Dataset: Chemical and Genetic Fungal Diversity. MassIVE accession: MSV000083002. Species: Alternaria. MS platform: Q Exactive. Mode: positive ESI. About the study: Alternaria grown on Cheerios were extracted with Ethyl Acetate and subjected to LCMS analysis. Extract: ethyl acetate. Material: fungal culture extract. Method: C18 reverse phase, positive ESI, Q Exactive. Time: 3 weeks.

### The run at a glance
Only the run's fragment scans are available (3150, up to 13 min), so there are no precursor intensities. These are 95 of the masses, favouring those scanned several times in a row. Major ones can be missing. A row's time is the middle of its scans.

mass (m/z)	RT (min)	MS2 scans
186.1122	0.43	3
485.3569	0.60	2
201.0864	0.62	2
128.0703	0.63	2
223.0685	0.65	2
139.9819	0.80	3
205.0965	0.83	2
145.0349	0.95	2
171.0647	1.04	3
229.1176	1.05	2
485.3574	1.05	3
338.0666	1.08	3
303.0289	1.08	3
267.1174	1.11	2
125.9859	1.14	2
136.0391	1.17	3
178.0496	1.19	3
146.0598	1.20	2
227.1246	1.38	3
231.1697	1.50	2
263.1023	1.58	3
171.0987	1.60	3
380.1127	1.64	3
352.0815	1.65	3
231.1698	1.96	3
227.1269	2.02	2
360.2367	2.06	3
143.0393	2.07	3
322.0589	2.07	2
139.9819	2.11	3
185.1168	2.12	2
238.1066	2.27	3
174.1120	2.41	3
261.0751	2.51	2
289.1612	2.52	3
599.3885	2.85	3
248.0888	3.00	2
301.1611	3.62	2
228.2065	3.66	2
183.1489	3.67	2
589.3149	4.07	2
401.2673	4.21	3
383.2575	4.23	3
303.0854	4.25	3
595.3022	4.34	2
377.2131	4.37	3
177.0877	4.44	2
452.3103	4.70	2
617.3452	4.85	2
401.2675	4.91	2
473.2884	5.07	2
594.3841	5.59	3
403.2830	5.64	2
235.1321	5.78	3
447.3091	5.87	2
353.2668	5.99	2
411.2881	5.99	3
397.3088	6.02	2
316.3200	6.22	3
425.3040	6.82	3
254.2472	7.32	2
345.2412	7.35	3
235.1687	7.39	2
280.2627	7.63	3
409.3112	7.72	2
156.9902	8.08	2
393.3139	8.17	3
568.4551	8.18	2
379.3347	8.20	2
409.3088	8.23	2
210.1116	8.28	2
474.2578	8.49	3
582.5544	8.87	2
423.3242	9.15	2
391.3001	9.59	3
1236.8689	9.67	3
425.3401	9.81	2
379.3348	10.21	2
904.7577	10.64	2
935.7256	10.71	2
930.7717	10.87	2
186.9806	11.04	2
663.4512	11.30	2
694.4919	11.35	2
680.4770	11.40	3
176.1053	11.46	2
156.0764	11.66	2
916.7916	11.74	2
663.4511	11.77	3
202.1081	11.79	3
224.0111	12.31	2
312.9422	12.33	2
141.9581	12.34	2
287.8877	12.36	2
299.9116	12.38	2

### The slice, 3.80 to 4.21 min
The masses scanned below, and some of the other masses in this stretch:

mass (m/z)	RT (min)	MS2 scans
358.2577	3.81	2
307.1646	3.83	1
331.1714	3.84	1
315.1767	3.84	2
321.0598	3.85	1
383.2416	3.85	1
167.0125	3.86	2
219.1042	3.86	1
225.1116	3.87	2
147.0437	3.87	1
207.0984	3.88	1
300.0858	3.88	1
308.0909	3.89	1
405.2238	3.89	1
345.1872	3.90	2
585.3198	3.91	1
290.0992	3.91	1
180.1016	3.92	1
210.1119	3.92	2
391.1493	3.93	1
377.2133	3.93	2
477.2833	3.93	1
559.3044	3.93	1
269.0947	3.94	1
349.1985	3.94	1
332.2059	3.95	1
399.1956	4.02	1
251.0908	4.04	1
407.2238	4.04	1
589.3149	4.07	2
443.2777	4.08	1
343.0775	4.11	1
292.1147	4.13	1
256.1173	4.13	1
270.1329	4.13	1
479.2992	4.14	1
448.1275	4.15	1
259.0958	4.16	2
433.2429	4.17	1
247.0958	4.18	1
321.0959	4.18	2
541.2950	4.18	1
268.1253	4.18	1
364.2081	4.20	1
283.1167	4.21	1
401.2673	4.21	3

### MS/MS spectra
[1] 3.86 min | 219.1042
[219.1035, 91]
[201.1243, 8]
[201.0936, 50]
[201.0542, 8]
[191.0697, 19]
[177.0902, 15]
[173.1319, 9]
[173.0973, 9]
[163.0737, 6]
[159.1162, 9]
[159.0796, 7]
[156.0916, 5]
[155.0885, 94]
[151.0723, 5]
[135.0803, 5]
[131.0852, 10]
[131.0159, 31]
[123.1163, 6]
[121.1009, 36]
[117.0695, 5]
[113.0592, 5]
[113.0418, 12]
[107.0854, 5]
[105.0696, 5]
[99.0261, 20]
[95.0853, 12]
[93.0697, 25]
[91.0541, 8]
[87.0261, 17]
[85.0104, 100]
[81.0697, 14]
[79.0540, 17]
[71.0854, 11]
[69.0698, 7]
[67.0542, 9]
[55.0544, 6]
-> The ion is C10H19O3S+. Estimated probability 0.96.
Peaks: 55.0544 C4H7+ | 67.0542 C5H7+ | 69.0698 C5H9+ | 71.0854 C5H11+ | 79.0540 C6H7+ | 81.0697 C6H9+ | 85.0104 C4H5S+ | 87.0261 C4H7S+ | 91.0541 C7H7+ | 93.0697 C7H9+ | 95.0853 C7H11+ | 99.0261 C5H7S+ | 105.0696 C8H9+ | 107.0854 C8H11+ | 113.0418 C6H9S+ | 113.0592 C6H9O2+ | 117.0695 C9H9+ | 121.1009 C9H13+ | 123.1163 C9H15+ (loss of CH4O3S) | 131.0159 C5H7O2S+ (loss of C5H12O) | 131.0852 C10H11+ | 135.0803 C9H11O+ | 155.0885 C9H15S+ (loss of CH2O2 + H2O) | 201.0936 C10H17O2S+ (loss of H2O) | 219.1035 C10H19O3S+ (precursor)

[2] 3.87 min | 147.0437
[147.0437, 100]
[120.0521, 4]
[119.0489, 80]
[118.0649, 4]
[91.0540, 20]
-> The ion is C9H7O2+. Estimated probability 1.00.
Peaks: 91.0540 C7H7+ (loss of C2O2) | 119.0489 C8H7O+ (loss of CO) | 147.0437 C9H7O2+ (precursor)

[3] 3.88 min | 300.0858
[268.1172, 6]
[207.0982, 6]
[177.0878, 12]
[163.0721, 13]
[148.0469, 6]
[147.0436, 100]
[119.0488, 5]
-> The ion is C16H14NO5+. Estimated probability 1.00. Likely class: Cinnamic acids and derivatives.
Peaks: 119.0488 C8H7O+ | 147.0436 C9H7O2+

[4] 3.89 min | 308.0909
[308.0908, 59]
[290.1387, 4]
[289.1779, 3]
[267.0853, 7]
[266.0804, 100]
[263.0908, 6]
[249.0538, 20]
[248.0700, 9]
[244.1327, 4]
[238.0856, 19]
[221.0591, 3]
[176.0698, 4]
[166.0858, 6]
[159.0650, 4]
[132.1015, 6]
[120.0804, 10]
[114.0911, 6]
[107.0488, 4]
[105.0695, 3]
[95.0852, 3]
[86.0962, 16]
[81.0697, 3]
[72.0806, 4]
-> C18H14NO4+; most likely C18H13NO4 as [M+H]+. No structure assigned. Estimated probability 0.82.
Peaks: 107.0488 C7H7O+ | 176.0698 C10H10NO2+ | 238.0856 C15H12NO2+ (loss of C3H2O2) | 248.0700 C16H10NO2+ (loss of C2H4O2) | 249.0538 C16H9O3+ (loss of C2H5NO) | 266.0804 C16H12NO3+ (loss of C2H2O) | 308.0908 C18H14NO4+ (precursor)

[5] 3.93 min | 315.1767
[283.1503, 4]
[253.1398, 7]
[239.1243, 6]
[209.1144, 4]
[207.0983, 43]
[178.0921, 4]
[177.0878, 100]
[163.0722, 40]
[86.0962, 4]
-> Ion formula probably C12H23N6O4+. Another ion of the same compound would help confirm this.

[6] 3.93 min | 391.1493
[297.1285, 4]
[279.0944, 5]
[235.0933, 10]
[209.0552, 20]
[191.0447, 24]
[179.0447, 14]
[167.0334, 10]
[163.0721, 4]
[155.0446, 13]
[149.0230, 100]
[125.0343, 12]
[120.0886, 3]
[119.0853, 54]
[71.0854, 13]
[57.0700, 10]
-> Fragments with one fitting formula: 155.0446 C6H7N2O3+, 125.0343 C5H5N2O2+, 119.0853 C9H11+, 71.0854 C5H11+, 57.0700 C4H9+. Formula candidates: C19H23N2O7+ 0.42. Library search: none.

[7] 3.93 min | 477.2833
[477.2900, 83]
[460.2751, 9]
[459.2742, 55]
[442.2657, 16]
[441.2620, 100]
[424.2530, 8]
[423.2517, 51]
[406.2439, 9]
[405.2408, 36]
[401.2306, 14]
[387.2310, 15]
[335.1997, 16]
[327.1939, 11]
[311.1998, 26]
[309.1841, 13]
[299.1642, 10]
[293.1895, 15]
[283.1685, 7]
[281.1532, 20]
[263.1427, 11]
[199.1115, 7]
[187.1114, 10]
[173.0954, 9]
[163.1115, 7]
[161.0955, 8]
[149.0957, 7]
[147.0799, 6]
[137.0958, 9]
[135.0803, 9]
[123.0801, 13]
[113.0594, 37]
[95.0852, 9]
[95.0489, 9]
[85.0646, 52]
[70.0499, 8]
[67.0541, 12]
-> Mass differences fit H2O to 459.2742, 2 H2O to 441.2620, 3 H2O to 423.2517. Fragments with one fitting formula: 163.1115 C11H15O+, 149.0957 C10H13O+, 137.0958 C9H13O+, 135.0803 C9H11O+, 123.0801 C8H11O+, 113.0594 C6H9O2+, 95.0852 C7H11+, 95.0489 C6H7O+, 85.0646 C5H9O+, 67.0541 C5H7+. No confident formula. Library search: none.

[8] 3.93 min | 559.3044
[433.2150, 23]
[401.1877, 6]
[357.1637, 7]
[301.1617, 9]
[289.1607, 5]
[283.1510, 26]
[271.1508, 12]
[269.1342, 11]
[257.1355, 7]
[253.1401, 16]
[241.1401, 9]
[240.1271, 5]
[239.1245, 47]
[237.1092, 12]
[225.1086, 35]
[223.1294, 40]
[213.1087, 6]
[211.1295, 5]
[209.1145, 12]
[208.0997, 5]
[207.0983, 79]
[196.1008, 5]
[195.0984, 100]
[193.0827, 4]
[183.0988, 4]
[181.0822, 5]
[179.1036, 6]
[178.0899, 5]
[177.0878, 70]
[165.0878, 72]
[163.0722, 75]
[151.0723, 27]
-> Formula candidates: C30H48NaO6S+ 0.09. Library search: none.

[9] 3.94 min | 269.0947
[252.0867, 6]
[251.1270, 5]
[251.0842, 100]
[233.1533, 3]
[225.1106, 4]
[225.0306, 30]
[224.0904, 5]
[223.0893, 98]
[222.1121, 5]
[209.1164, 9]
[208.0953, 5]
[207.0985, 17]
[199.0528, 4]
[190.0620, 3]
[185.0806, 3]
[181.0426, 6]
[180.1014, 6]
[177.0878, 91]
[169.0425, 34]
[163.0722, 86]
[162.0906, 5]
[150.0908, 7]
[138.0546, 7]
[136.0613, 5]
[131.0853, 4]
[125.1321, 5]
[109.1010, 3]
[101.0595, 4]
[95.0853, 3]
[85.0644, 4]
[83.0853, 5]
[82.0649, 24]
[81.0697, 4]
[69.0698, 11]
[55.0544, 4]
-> C12H17N2O3S+; most likely C12H16N2O3S as [M+H]+. No structure assigned. Estimated probability 0.79.
Peaks: 55.0544 C4H7+ | 69.0698 C5H9+ | 81.0697 C6H9+ | 82.0649 C5H8N+ | 83.0853 C6H11+ | 125.1321 C9H17+ | 138.0546 C7H8NO2+ | 150.0908 C9H12NO+ | 162.0906 C10H12NO+ | 169.0425 C7H9N2OS+ | 180.1014 C10H14NO2+ (loss of C2H3NOS) | 181.0426 C8H9N2OS+ (loss of C4H8O2) | 208.0953 C11H14NO3+ (loss of CH3NS) | 209.1164 C12H17O3+ (loss of N2S) | 222.1121 C12H16NO3+ (loss of HNS) | 223.0893 C11H15N2OS+ (loss of CH2O2) | 251.0842 C12H15N2O2S+ (loss of H2O)

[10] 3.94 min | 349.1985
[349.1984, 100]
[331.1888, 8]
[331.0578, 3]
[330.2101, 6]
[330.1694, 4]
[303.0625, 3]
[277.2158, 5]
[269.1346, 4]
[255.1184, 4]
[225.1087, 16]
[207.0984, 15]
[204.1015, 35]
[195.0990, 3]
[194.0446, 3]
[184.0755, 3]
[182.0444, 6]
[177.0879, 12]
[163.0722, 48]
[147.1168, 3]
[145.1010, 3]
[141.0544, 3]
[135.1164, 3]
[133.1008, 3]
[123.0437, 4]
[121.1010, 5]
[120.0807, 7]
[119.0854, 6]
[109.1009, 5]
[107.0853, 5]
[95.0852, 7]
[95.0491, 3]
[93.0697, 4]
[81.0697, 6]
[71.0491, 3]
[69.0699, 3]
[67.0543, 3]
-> Mass differences fit H2O to 331.1888. Fragments with one fitting formula: 147.1168 C11H15+, 145.1010 C11H13+, 141.0544 C7H9O3+, 135.1164 C10H15+, 133.1008 C10H13+, 123.0437 C7H7O2+, 121.1010 C9H13+, 120.0807 C8H10N+, 119.0854 C9H11+, 109.1009 C8H13+, 107.0853 C8H11+, 95.0852 C7H11+, 95.0491 C6H7O+, 93.0697 C7H9+, 81.0697 C6H9+, 71.0491 C4H7O+, 69.0699 C5H9+, 67.0543 C5H7+. No confident formula. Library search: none.

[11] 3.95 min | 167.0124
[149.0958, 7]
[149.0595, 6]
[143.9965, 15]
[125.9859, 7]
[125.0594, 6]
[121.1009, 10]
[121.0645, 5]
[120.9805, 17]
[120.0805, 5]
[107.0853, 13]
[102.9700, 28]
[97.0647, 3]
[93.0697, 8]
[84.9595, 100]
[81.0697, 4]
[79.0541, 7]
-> Likely inorganic or metal-containing ion. Estimated probability 0.80.

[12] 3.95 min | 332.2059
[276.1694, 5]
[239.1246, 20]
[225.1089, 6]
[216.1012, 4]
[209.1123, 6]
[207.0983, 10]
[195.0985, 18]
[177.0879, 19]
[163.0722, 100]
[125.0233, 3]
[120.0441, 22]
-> Ion formula probably C16H30NO6+. A better scan would help confirm this. Some main peaks are unassigned, so the spectrum may be mixed.

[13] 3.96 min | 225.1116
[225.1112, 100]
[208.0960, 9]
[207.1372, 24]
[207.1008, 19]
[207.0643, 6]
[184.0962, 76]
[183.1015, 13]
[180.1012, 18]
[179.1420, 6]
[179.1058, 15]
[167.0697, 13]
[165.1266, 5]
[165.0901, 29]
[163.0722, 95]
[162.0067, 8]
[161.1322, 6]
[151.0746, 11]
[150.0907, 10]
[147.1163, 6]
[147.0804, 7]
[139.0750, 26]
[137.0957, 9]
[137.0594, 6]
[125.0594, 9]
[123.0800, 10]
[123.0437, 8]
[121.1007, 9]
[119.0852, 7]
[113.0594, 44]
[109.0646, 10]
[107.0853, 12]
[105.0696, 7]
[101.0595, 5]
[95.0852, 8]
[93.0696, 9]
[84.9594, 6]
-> The ion is C12H17O4+.

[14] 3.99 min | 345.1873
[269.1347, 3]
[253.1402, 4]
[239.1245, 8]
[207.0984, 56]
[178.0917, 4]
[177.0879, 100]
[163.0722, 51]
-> Ion formula probably C13H25N6O5+. Another ion of the same compound would help confirm this. Estimated probability 0.90.
Peaks: 163.0722 C6H7N6+ | 177.0879 C7H9N6+ | 239.1245 C9H15N6O2+ | 253.1402 C10H17N6O2+ (loss of C3H8O3)

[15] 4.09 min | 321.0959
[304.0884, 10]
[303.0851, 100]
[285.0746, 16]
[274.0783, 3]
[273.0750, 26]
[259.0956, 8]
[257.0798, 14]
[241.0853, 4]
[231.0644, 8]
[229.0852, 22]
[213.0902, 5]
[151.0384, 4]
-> Tentatively barceloneic acid A, COc1cc(O)c(Oc2cc(C)cc(O)c2C(=O)O)c(CO)c1 or a related isomer (C16H16O7, [M+H]+). Estimated probability 0.54.
Peaks: 151.0384 C8H7O3+ | 213.0902 C14H13O2+ | 229.0852 C14H13O3+ (loss of C2H4O4) | 231.0644 C13H11O4+ (loss of C3H6O3) | 257.0798 C15H13O4+ (loss of CH2O2 + H2O) | 259.0956 C15H15O4+ (loss of CH2O3) | 273.0750 C15H13O5+ (loss of CH4O2) | 285.0746 C16H13O5+ (loss of 2 H2O) | 303.0851 C16H15O6+ (loss of H2O)

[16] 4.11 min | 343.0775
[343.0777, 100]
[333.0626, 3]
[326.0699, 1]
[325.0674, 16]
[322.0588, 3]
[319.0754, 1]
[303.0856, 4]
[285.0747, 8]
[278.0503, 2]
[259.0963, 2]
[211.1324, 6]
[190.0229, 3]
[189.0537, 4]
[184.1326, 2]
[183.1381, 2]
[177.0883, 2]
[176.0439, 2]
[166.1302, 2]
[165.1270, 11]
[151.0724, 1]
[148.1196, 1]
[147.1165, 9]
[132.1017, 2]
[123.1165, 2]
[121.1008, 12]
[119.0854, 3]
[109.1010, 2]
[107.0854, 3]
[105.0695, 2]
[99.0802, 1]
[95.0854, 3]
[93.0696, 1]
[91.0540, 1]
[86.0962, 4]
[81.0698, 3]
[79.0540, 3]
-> Appears at about the same time as scan 15, and together they fit one molecule, C16H16O7, as [M+H]+ there and [M+Na]+ here. Without that clue: Mass differences fit H2O to 325.0674. Fragments with one fitting formula: 132.1017 C6H14NO2+, 123.1165 C9H15+, 121.1008 C9H13+, 119.0854 C9H11+, 109.1010 C8H13+, 107.0854 C8H11+, 105.0695 C8H9+, 99.0802 C6H11O+, 95.0854 C7H11+, 93.0696 C7H9+, 91.0540 C7H7+, 86.0962 C5H12N+, 81.0698 C6H9+, 79.0540 C6H7+. No confident formula. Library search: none.

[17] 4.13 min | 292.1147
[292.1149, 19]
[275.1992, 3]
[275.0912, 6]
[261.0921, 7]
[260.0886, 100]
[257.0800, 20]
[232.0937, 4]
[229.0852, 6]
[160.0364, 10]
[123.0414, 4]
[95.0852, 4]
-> C13H19NNaO5+; most likely C13H19NO5 as [M+Na]+. No structure assigned. Estimated probability 0.91.
Peaks: 95.0852 C7H11+ | 123.0414 C5H8NaO2+ | 160.0364 C7H7NNaO2+ | 232.0937 C11H15NNaO3+ (loss of C2H4O2) | 260.0886 C12H15NNaO4+ (loss of CH4O) | 292.1149 C13H19NNaO5+ (precursor)

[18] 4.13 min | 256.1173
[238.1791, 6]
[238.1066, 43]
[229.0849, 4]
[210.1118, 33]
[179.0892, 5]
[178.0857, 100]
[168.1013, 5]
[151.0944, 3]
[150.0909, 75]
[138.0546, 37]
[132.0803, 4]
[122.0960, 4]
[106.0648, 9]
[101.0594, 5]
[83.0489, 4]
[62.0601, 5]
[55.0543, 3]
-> C12H18NO5+; most likely C12H17NO5 as [M+H]+. No structure assigned. Estimated probability 0.96.
Peaks: 62.0601 C2H8NO+ | 101.0594 C5H9O2+ | 106.0648 C7H8N+ | 122.0960 C8H12N+ | 138.0546 C7H8NO2+ | 150.0909 C9H12NO+ | 168.1013 C9H14NO2+ (loss of C3H4O3) | 178.0857 C10H12NO2+ (loss of C2H6O3) | 210.1118 C11H16NO3+ (loss of CH2O2) | 238.1066 C12H16NO4+ (loss of H2O)

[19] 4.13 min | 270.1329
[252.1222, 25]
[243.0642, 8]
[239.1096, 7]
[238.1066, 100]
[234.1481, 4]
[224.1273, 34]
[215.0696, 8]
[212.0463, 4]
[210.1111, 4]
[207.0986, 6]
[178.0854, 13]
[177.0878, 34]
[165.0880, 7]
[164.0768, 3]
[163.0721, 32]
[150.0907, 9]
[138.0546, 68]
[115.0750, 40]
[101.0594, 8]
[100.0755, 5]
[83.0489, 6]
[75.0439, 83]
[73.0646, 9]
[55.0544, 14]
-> Comes out with scan 17, and together they fit one molecule, C13H19NO5, as [M+Na]+ there and [M+H]+ here. The ion is then C13H20NO5+.
Peaks: 55.0544 C4H7+ | 73.0646 C4H9O+ | 75.0439 C3H7O2+ | 83.0489 C5H7O+ | 100.0755 C5H10NO+ | 101.0594 C5H9O2+ | 115.0750 C6H11O2+ | 138.0546 C7H8NO2+ | 150.0907 C9H12NO+ | 178.0854 C10H12NO2+ (loss of C3H8O3) | 224.1273 C12H18NO3+ (loss of CH2O2) | 238.1066 C12H16NO4+ (loss of CH4O) | 252.1222 C13H18NO4+ (loss of H2O)

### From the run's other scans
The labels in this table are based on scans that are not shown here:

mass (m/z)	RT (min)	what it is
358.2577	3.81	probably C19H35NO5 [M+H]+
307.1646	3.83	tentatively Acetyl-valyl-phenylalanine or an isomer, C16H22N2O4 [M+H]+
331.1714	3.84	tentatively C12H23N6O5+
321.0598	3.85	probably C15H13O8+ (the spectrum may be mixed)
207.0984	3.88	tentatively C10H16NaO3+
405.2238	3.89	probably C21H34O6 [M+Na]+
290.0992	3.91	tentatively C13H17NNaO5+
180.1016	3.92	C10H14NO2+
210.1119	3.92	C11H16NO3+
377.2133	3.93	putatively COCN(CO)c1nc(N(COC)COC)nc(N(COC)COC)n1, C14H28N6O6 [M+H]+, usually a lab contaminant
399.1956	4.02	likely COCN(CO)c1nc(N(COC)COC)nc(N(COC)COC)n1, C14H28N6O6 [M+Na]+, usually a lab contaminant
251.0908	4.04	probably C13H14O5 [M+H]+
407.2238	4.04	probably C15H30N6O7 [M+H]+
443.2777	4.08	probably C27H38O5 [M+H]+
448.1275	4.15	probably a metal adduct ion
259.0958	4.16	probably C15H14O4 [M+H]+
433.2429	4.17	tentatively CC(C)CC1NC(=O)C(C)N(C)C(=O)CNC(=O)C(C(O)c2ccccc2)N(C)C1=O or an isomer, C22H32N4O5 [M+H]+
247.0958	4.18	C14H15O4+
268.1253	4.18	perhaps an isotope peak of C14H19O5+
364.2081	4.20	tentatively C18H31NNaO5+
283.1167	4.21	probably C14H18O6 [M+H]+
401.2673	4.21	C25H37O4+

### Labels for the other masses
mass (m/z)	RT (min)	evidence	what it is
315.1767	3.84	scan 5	tentatively C12H23N6O4+
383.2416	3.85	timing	probably [M+H]+ of the molecule that gives 405.2238 (C21H34O6)
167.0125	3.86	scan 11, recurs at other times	probably an inorganic or metal-containing ion (perhaps background, or a peak's tail)
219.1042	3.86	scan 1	C10H19O3S+
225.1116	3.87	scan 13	probably C12H17O4+
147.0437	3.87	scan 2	C9H7O2+
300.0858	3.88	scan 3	C16H14NO5+
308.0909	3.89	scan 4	probably C18H13NO4 [M+H]+
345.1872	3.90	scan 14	tentatively C13H25N6O5+
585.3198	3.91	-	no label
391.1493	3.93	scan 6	no label
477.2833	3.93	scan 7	no label
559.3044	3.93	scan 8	no label
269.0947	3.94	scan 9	probably C12H16N2O3S [M+H]+
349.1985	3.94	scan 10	no label
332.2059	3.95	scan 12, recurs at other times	tentatively C16H30NO6+ (the spectrum may be mixed) (perhaps background, or a peak's tail)
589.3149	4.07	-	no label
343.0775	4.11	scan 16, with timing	probably [M+Na]+ of the molecule that gives 321.0959 (tentatively barceloneic acid A or an isomer)
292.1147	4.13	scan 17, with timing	probably [M+Na]+ of the molecule that gives 270.1329 (C13H19NO5)
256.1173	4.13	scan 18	probably C12H17NO5 [M+H]+
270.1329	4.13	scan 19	probably C13H19NO5 [M+H]+
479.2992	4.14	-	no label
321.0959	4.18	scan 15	tentatively barceloneic acid A or an isomer, C16H16O7 [M+H]+
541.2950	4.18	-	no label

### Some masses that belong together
- At 3.89 min, 2 masses probably come from one molecule, C21H34O6: 405.2238 [M+Na]+ and 383.2416 [M+H]+.
- At 4.13 min, 2 masses probably come from one molecule, C13H19NO5: 270.1329 [M+H]+ and 292.1147 [M+Na]+.
- At 4.18 min, 2 masses probably come from one molecule, tentatively barceloneic acid A or an isomer (C16H16O7): 321.0959 [M+H]+ and 343.0775 [M+Na]+.